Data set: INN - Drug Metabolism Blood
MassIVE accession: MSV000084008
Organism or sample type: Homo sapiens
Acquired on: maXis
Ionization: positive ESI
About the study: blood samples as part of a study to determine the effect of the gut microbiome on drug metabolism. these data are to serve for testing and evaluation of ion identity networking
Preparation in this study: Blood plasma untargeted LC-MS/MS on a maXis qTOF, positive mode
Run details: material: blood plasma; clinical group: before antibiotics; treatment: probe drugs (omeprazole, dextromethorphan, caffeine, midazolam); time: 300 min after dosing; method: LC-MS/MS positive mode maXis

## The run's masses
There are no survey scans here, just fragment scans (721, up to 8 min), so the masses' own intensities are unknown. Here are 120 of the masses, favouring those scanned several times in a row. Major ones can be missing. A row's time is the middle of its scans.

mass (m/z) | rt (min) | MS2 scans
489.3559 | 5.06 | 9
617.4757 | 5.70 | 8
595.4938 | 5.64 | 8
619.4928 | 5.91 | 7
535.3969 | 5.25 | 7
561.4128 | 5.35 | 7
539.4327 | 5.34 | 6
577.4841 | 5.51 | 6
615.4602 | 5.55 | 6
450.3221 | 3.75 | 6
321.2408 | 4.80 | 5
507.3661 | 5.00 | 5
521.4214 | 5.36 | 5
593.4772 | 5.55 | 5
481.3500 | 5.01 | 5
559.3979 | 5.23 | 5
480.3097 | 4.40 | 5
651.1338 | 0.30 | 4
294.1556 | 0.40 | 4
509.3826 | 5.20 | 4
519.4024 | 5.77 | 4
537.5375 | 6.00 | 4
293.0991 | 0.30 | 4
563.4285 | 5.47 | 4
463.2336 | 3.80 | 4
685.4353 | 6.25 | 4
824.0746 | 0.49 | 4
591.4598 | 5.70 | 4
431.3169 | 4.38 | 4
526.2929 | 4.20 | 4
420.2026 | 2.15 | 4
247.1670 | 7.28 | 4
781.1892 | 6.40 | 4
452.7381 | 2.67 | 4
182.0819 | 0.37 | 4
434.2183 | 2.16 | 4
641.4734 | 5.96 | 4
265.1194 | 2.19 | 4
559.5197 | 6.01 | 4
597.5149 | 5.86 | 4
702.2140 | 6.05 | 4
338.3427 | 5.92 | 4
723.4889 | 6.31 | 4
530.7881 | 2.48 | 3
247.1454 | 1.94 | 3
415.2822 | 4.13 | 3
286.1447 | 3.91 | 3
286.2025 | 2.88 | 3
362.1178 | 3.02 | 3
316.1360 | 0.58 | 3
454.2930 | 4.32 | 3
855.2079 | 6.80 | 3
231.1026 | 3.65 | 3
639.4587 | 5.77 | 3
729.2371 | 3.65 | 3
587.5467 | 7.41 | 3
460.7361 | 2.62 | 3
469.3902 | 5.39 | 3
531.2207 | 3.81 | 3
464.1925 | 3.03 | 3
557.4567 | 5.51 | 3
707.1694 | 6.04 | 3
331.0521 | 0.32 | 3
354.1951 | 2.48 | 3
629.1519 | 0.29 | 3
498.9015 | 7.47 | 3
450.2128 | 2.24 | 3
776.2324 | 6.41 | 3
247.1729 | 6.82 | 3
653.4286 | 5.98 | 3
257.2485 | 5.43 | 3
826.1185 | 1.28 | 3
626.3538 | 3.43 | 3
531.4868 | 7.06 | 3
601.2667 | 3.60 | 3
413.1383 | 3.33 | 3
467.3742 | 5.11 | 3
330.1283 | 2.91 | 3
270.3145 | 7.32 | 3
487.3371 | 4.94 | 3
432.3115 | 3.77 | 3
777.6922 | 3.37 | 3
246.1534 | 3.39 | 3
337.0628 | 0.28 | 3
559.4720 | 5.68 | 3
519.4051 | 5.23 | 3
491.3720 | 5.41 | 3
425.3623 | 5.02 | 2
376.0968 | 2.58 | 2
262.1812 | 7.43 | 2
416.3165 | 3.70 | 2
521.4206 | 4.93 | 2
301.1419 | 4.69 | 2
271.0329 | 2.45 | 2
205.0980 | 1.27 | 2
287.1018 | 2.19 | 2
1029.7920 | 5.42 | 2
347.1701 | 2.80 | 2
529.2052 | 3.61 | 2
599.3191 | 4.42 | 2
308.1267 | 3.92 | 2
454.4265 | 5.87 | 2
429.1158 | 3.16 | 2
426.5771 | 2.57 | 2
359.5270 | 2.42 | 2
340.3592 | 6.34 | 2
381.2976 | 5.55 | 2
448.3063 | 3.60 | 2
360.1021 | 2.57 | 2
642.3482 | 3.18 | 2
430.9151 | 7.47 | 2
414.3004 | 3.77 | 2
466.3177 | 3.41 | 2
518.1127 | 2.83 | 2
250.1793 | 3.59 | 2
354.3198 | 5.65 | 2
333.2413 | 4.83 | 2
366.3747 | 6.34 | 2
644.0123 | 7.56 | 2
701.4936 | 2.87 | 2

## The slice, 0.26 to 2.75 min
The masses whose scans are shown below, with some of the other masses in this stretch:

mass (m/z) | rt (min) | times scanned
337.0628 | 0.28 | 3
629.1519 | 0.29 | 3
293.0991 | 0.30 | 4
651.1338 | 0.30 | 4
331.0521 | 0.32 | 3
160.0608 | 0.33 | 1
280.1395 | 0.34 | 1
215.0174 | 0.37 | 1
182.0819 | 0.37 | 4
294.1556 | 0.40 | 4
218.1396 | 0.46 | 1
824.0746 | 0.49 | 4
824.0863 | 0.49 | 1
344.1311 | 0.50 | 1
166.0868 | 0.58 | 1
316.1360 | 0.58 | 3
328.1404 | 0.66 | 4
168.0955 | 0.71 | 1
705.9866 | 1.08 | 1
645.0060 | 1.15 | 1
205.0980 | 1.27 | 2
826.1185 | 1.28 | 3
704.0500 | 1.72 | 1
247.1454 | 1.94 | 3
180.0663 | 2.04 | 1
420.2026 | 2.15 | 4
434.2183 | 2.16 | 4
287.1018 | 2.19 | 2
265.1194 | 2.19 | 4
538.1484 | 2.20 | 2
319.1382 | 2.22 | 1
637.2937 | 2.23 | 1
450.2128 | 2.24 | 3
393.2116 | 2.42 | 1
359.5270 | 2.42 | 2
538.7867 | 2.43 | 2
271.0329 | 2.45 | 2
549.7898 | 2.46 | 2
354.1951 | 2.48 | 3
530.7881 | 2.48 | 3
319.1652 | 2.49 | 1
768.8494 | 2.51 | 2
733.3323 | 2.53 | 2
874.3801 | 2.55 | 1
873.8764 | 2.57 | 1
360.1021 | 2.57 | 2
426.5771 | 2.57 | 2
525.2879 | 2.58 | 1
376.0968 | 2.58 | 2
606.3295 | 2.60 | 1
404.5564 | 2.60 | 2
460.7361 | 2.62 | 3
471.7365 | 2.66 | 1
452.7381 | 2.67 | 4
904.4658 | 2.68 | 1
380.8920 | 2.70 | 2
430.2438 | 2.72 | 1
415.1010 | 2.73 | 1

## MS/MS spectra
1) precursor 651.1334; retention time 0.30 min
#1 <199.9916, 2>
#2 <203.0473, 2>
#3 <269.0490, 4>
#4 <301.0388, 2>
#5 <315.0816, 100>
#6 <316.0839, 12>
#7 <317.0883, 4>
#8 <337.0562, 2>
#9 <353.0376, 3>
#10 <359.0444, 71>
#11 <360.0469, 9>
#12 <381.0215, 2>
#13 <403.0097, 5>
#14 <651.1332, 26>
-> Tentative formulas, best first: C30H28NaO15+, score 0.13.

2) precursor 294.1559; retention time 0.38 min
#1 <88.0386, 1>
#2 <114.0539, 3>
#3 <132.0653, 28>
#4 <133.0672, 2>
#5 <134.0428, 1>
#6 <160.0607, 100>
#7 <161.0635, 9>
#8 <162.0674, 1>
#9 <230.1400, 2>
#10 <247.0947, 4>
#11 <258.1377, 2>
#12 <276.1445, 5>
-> Likely formula C12H23NO7 ([M+H]+, ion C12H24NO7+). Likely class: Carboxylic acids and derivatives.
Assigned peaks: 276.1445: C12H22NO6+ loss of H2O; 160.0607: C6H10NO4+; 132.0653: C5H10NO3+

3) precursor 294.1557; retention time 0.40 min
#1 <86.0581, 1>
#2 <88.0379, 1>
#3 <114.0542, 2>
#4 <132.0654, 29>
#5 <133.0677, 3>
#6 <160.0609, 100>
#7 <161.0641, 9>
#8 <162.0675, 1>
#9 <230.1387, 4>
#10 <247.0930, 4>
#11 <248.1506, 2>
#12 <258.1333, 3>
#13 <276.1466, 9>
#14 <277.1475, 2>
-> Likely formula C12H23NO7 ([M+H]+, ion C12H24NO7+). Likely class: Carboxylic acids and derivatives.
Assigned peaks: 160.0609: C6H10NO4+; 132.0654: C5H10NO3+

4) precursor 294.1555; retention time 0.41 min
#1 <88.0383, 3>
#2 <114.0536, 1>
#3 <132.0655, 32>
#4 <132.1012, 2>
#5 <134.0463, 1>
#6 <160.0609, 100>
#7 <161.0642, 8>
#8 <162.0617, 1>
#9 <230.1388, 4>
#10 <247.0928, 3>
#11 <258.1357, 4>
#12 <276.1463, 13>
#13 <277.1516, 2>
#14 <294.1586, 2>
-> Likely formula C12H23NO7 ([M+H]+, ion C12H24NO7+). Likely class: Carboxylic acids and derivatives.
Assigned peaks: 160.0609: C6H10NO4+; 132.0655: C5H10NO3+

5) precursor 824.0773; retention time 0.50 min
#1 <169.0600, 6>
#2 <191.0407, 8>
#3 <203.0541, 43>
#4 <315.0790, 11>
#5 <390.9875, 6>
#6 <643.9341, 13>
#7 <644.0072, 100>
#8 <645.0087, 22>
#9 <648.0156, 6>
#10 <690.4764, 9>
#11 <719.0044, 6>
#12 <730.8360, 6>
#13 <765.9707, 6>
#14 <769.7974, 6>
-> Neutral losses: C6H12O6 to 644.0072. Small ions: 169.0600 C7H9N2O3+.

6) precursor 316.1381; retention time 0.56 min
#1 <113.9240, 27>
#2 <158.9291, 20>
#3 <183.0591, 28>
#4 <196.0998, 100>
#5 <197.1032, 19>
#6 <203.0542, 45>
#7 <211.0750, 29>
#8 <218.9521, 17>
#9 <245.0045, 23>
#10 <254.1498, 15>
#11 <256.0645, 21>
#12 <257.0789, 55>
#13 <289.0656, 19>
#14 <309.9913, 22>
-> Ion formula probably C12H23NNaO7+. This scan alone may not settle the call.

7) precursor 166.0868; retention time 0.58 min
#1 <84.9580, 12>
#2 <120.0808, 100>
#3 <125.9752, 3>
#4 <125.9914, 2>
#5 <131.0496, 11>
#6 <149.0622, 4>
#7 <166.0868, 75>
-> Best structure, with high confidence: Phenylalanine, NC(Cc1ccccc1)C(=O)O (C9H11NO2, [M+H]+). Likely class: Carboxylic acids and derivatives.
Assigned peaks: 166.0868: C9H12NO2+ precursor; 131.0496: C9H7O+ loss of H2O + NH3; 120.0808: C8H10N+ phenylalanine immonium
Possible structures for C9H11NO2 [M+H]+ (probability): Phenylalanine, NC(Cc1ccccc1)C(=O)O, p=0.91; not listed, p=0.09

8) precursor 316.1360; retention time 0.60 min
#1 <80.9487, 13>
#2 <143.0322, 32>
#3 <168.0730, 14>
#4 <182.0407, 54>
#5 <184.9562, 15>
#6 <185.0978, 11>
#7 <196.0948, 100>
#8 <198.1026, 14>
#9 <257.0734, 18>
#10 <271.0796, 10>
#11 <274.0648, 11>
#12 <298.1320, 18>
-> Ion formula probably C12H23NNaO7+. This scan alone may not settle the call.

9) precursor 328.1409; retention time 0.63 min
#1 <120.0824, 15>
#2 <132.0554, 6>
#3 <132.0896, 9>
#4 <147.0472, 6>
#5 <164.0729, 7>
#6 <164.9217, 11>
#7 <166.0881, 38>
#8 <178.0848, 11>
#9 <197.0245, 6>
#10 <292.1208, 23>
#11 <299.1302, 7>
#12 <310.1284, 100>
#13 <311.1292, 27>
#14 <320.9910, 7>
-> Ion formula probably C15H22NO7+.

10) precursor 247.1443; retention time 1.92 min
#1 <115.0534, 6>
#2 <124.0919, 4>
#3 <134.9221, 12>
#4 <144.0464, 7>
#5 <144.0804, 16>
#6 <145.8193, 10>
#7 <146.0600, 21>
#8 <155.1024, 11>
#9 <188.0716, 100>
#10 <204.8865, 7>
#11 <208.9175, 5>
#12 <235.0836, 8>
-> Composition C14H19N2O2+; not identified further. This scan alone may not settle the call.
Assigned peaks: 188.0716: C11H10NO2+ loss of C3H9N; 146.0600: C9H8NO+; 144.0804: C10H10N+; 115.0534: C9H7+

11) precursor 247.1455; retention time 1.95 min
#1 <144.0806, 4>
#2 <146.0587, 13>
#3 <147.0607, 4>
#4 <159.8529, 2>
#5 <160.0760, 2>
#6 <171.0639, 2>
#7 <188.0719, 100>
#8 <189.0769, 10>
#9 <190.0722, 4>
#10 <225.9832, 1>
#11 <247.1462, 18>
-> Composition C14H19N2O2+; not identified further. This scan alone may not settle the call.

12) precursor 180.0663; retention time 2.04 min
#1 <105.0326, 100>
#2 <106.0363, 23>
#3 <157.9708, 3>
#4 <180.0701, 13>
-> Composition C9H10NO3+; not identified further. Likely class: Benzene and substituted derivatives.
Assigned peaks: 105.0326: C7H5O+ loss of C2H5NO2

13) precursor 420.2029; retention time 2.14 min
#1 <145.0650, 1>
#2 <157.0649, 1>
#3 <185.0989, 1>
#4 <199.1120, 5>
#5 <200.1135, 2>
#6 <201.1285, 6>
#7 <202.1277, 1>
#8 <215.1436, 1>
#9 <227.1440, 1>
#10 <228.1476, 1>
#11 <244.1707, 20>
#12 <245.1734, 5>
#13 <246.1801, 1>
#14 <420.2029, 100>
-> [M+H]+ of C22H29NO7; a weak lead is O=C(O)C1OC(Oc2ccc3c(c2)C24CCCCC2C(C3)NCC4)C(O)C(O)C1O or something close to it. Likely class: Morphinans.
Assigned peaks: 420.2029: C22H30NO7+ precursor; 244.1707: C16H22NO+; 227.1440: C16H19O+; 199.1120: C14H15O+; 157.0649: C11H9O+

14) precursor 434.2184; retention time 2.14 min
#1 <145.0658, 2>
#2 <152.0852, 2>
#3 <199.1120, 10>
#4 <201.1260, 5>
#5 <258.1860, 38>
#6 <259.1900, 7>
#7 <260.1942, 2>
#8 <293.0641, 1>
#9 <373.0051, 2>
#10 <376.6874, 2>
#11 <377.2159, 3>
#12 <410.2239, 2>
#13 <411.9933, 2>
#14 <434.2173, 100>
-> [M+H]+ of C23H31NO7; a weak lead is dextrorphan O-glucuronide, CN1CCC23CCCCC2C1Cc1ccc(OC2OC(C(=O)O)C(O)C(O)C2O)cc13 or something close to it. Likely class: Morphinans.
Assigned peaks: 434.2173: C23H32NO7+ precursor; 258.1860: C17H24NO+; 201.1260: C14H17O+; 199.1120: C14H15O+

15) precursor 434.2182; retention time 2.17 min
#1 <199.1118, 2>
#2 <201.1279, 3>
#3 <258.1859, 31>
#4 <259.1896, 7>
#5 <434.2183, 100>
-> [M+H]+ of C23H31NO7; a weak lead is dextrorphan O-glucuronide, CN1CCC23CCCCC2C1Cc1ccc(OC2OC(C(=O)O)C(O)C(O)C2O)cc13 or something close to it. Likely class: Morphinans.
Assigned peaks: 434.2183: C23H32NO7+ precursor; 258.1859: C17H24NO+; 201.1279: C14H17O+; 199.1118: C14H15O+

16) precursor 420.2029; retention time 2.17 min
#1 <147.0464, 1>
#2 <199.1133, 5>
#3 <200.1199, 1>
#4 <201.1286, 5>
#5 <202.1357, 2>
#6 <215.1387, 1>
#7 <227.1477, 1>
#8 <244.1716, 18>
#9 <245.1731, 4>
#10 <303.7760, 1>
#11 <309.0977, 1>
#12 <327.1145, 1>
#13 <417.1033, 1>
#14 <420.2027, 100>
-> Ion formula probably C22H30NO7+. This scan alone may not settle the call.

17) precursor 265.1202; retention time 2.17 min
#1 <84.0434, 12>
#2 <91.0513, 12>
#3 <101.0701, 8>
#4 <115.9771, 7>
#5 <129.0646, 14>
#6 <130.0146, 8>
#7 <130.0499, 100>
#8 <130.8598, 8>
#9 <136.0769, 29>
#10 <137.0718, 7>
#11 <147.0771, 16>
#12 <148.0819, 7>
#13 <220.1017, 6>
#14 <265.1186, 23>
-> [M+H]+ of C13H16N2O4; a weak lead is Phenylacetylglutamine, NC(=O)CCC(NC(=O)Cc1ccccc1)C(=O)O or something close to it. Likely class: Carboxylic acids and derivatives. This scan alone may not settle the call.
Assigned peaks: 265.1186: C13H17N2O4+ precursor; 147.0771: C5H11N2O3+; 137.0718: C7H9N2O+; 130.0499: C5H8NO3+; 101.0701: C4H9N2O+; 84.0434: C4H6NO+
Possible structures for C13H16N2O4 [M+H]+ (probability): Phenylacetylglutamine, NC(=O)CCC(NC(=O)Cc1ccccc1)C(=O)O, p=0.27; not listed, p=0.73

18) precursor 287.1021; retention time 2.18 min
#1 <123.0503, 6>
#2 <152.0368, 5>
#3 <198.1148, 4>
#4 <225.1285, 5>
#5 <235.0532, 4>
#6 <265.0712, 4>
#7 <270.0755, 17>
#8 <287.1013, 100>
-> Appears at about the same time as scan 17, and the two masses fit one molecule, C13H16N2O4, as [M+H]+ there and [M+Na]+ here. So this ion is probably C13H16N2NaO4+.

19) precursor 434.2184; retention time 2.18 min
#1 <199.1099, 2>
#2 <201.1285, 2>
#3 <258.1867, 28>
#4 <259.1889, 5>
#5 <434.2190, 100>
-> Ion formula probably C23H32NO7+. This scan alone may not settle the call.

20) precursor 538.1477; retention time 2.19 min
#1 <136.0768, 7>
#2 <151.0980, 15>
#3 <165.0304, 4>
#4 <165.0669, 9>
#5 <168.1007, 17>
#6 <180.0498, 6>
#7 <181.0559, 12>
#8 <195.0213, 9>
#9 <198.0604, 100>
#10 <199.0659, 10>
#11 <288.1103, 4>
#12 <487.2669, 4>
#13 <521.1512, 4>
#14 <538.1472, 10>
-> Ion formula probably C23H28N3O10S+.
Assigned peaks: 198.0604: C5H12NO7+; 195.0213: C8H7N2O2S+; 181.0559: C9H11NOS+•; 180.0498: C5H10NO6+; 168.1007: C9H14NO2+; 165.0304: C7H5N2O3+; 151.0980: C9H13NO+•

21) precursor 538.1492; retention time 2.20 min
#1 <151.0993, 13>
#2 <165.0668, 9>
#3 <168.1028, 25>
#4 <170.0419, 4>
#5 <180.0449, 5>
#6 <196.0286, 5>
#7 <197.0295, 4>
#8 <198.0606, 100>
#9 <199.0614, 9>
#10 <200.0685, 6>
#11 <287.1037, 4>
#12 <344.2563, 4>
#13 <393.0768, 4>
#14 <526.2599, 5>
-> Ion formula probably C23H28N3O10S+.
Assigned peaks: 287.1037: C15H15N2O4+; 200.0685: C4H14N3O4S+; 198.0606: C5H12NO7+; 197.0295: C5H9O8+; 168.1028: C9H14NO2+; 151.0993: C9H13NO+•

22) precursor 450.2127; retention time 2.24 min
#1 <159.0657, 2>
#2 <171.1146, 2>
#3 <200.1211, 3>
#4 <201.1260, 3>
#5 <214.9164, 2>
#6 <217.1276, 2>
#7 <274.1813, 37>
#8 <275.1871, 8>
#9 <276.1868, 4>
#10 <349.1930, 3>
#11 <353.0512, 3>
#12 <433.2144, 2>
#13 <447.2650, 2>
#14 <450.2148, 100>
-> Ion formula probably C23H32NO8+. This scan alone may not settle the call.
Assigned peaks: 450.2148: C23H32NO8+ precursor; 274.1813: C17H24NO2+; 201.1260: C14H17O+; 159.0657: C7H11O4+
Possible structures for C23H31NO8 [M+H]+ (probability): CN1CCC23CCCCC2C1C(O)c1ccc(OC2OC(C(=O)O)C(O)C(O)C2O)cc13, p=0.08; COc1cc(C=C2CCCCC2N2CCC2)ccc1OC1OC(C(=O)O)C(O)C(O)C1O, p=0.03; not listed, p=0.89

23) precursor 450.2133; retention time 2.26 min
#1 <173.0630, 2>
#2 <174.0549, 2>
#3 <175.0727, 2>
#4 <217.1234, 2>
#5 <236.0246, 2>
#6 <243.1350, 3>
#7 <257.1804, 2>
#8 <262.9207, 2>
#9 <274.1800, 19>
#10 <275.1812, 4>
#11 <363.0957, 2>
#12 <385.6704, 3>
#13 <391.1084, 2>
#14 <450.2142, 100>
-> Ion formula probably C23H32NO8+.
Assigned peaks: 450.2142: C23H32NO8+ precursor; 274.1800: C17H24NO2+; 217.1234: C14H17O2+; 174.0549: C10H8NO2+
Possible structures for C23H31NO8 [M+H]+ (probability): CN1CCC23CCCCC2C1C(O)c1ccc(OC2OC(C(=O)O)C(O)C(O)C2O)cc13, p=0.13; COc1cc(C=C2CCCCC2N2CCC2)ccc1OC1OC(C(=O)O)C(O)C(O)C1O, p=0.06; not listed, p=0.81

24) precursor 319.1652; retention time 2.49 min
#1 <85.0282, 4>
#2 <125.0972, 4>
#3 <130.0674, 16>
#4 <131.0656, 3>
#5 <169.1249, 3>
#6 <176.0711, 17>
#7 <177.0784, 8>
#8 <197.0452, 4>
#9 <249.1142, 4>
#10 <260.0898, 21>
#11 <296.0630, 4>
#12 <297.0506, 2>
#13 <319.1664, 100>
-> Likely formula C17H22N2O4 ([M+H]+, ion C17H23N2O4+).
Assigned peaks: 319.1664: C17H23N2O4+ precursor; 260.0898: C14H14NO4+ loss of C3H9N; 249.1142: C17H15NO+•; 177.0784: C10H11NO2+•; 176.0711: C10H10NO2+; 85.0282: C4H5O2+
Possible structures for C17H22N2O4 [M+H]+ (probability): C[N+](C)(C)CC(CC(=O)[O-])OC(=O)Cc1c[nH]c2ccccc12, p=0.49; not listed, p=0.51

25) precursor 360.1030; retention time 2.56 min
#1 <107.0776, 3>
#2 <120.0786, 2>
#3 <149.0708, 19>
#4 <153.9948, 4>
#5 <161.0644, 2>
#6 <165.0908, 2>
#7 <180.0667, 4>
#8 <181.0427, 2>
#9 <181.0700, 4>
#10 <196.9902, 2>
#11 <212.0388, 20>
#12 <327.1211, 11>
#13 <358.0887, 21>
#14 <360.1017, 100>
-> Composition C17H18N3O4S+; not identified further. Likely class: Benzimidazoles.
Assigned peaks: 360.1017: C17H18N3O4S+ precursor; 327.1211: C17H17N3O4+•; 212.0388: C12H8N2S+•; 196.9902: C8H5O4S+; 181.0427: C8H9N2OS+; 165.0908: C10H13O2+; 153.9948: C6H4NO2S+; 149.0708: C8H9N2O+

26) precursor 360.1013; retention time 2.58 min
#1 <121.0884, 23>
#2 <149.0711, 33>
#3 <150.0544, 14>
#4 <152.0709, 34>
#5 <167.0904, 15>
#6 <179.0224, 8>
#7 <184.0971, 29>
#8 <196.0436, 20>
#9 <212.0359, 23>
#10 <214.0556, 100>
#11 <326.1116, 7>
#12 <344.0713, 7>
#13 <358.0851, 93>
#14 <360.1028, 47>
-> Likely formula C17H17N3O4S ([M+H]+, ion C17H18N3O4S+). Likely class: Benzimidazoles.
Assigned peaks: 360.1028: C17H18N3O4S+ precursor; 344.0713: C16H14N3O4S+ loss of CH4; 326.1116: C17H16N3O4+ loss of H2S; 214.0556: C12H10N2S+•; 196.0436: C9H10NO2S+; 184.0971: C9H14NO3+; 152.0709: C8H10NO2+; 150.0544: C8H8NO2+; 149.0711: C8H9N2O+; 121.0884: C8H11N+•

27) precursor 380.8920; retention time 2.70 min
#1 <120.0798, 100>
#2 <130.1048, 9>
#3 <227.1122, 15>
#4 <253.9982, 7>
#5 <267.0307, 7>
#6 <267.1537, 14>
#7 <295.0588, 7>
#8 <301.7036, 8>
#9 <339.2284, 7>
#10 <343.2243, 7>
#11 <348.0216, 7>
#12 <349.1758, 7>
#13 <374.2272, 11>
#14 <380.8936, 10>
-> Small ions: 120.0798 C8H10N+. Often a marker: 120.0798 (phenylalanine immonium); isomers are possible.

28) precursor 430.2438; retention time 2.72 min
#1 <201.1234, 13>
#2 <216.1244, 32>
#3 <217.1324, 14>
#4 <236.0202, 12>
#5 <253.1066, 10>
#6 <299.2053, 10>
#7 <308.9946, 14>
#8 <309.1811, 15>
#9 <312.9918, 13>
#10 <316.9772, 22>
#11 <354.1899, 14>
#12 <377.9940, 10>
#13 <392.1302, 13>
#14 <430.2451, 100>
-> Ion formula probably C21H36NO8+. This scan alone may not settle the call.

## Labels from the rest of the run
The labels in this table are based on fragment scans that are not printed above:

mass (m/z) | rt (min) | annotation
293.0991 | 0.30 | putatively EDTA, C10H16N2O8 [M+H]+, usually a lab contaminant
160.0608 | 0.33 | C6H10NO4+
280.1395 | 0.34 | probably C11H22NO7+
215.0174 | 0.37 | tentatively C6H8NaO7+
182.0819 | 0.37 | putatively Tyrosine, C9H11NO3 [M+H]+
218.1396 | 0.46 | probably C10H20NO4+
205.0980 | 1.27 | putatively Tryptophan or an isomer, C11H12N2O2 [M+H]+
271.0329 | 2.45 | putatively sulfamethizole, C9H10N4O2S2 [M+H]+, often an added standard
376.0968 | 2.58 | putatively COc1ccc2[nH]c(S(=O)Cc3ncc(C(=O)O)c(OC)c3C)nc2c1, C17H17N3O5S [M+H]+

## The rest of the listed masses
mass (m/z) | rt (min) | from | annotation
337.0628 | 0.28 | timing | probably [M+2Na-H]+ of the molecule that gives 293.0991 (putatively EDTA), usually a lab contaminant
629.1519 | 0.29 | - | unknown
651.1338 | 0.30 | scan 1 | unknown
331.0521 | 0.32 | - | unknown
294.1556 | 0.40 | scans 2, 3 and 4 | probably C12H23NO7 [M+H]+
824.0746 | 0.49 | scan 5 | unknown
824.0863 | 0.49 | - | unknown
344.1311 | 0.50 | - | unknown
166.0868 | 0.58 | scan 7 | Phenylalanine, C9H11NO2 [M+H]+
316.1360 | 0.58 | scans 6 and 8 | tentatively C12H23NNaO7+
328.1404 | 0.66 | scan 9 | tentatively C15H22NO7+
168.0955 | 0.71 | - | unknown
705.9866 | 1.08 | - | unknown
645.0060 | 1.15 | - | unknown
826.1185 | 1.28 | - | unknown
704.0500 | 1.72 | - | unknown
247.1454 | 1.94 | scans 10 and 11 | probably C14H19N2O2+
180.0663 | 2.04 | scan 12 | C9H10NO3+
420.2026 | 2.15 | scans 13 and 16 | tentatively O=C(O)C1OC(Oc2ccc3c(c2)C24CCCCC2C(C3)NCC4)C(O)C(O)C1O or an isomer, C22H29NO7 [M+H]+
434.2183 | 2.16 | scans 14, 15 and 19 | tentatively dextrorphan O-glucuronide or an isomer, C23H31NO7 [M+H]+
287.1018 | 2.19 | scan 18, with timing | probably [M+Na]+ of the molecule that gives 265.1194 (tentatively Phenylacetylglutamine or an isomer)
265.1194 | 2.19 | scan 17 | tentatively Phenylacetylglutamine or an isomer, C13H16N2O4 [M+H]+
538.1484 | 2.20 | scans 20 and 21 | tentatively C23H28N3O10S+
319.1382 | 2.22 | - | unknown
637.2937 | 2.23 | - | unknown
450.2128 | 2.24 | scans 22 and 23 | tentatively C23H32NO8+
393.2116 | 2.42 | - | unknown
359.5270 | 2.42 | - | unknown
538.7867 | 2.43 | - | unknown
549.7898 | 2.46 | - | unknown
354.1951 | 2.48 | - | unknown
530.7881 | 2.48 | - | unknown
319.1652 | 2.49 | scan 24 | probably C17H22N2O4 [M+H]+
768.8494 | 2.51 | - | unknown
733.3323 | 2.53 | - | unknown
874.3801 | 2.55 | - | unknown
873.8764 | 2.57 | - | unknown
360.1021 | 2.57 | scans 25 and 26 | probably C17H17N3O4S [M+H]+
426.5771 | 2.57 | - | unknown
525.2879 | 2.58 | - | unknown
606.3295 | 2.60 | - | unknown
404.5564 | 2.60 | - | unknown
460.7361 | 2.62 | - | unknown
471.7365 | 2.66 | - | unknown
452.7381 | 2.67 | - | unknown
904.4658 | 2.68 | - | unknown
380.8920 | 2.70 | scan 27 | unknown
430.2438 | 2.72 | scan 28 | tentatively C21H36NO8+
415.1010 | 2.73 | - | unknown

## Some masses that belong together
- At 0.30 min, 2 masses probably come from one molecule, putatively EDTA (C10H16N2O8), usually a lab contaminant: 293.0991 [M+H]+ and 337.0628 [M+2Na-H]+.
- At 2.19 min, 2 masses probably come from one molecule, tentatively Phenylacetylglutamine or an isomer (C13H16N2O4): 265.1194 [M+H]+ and 287.1018 [M+Na]+.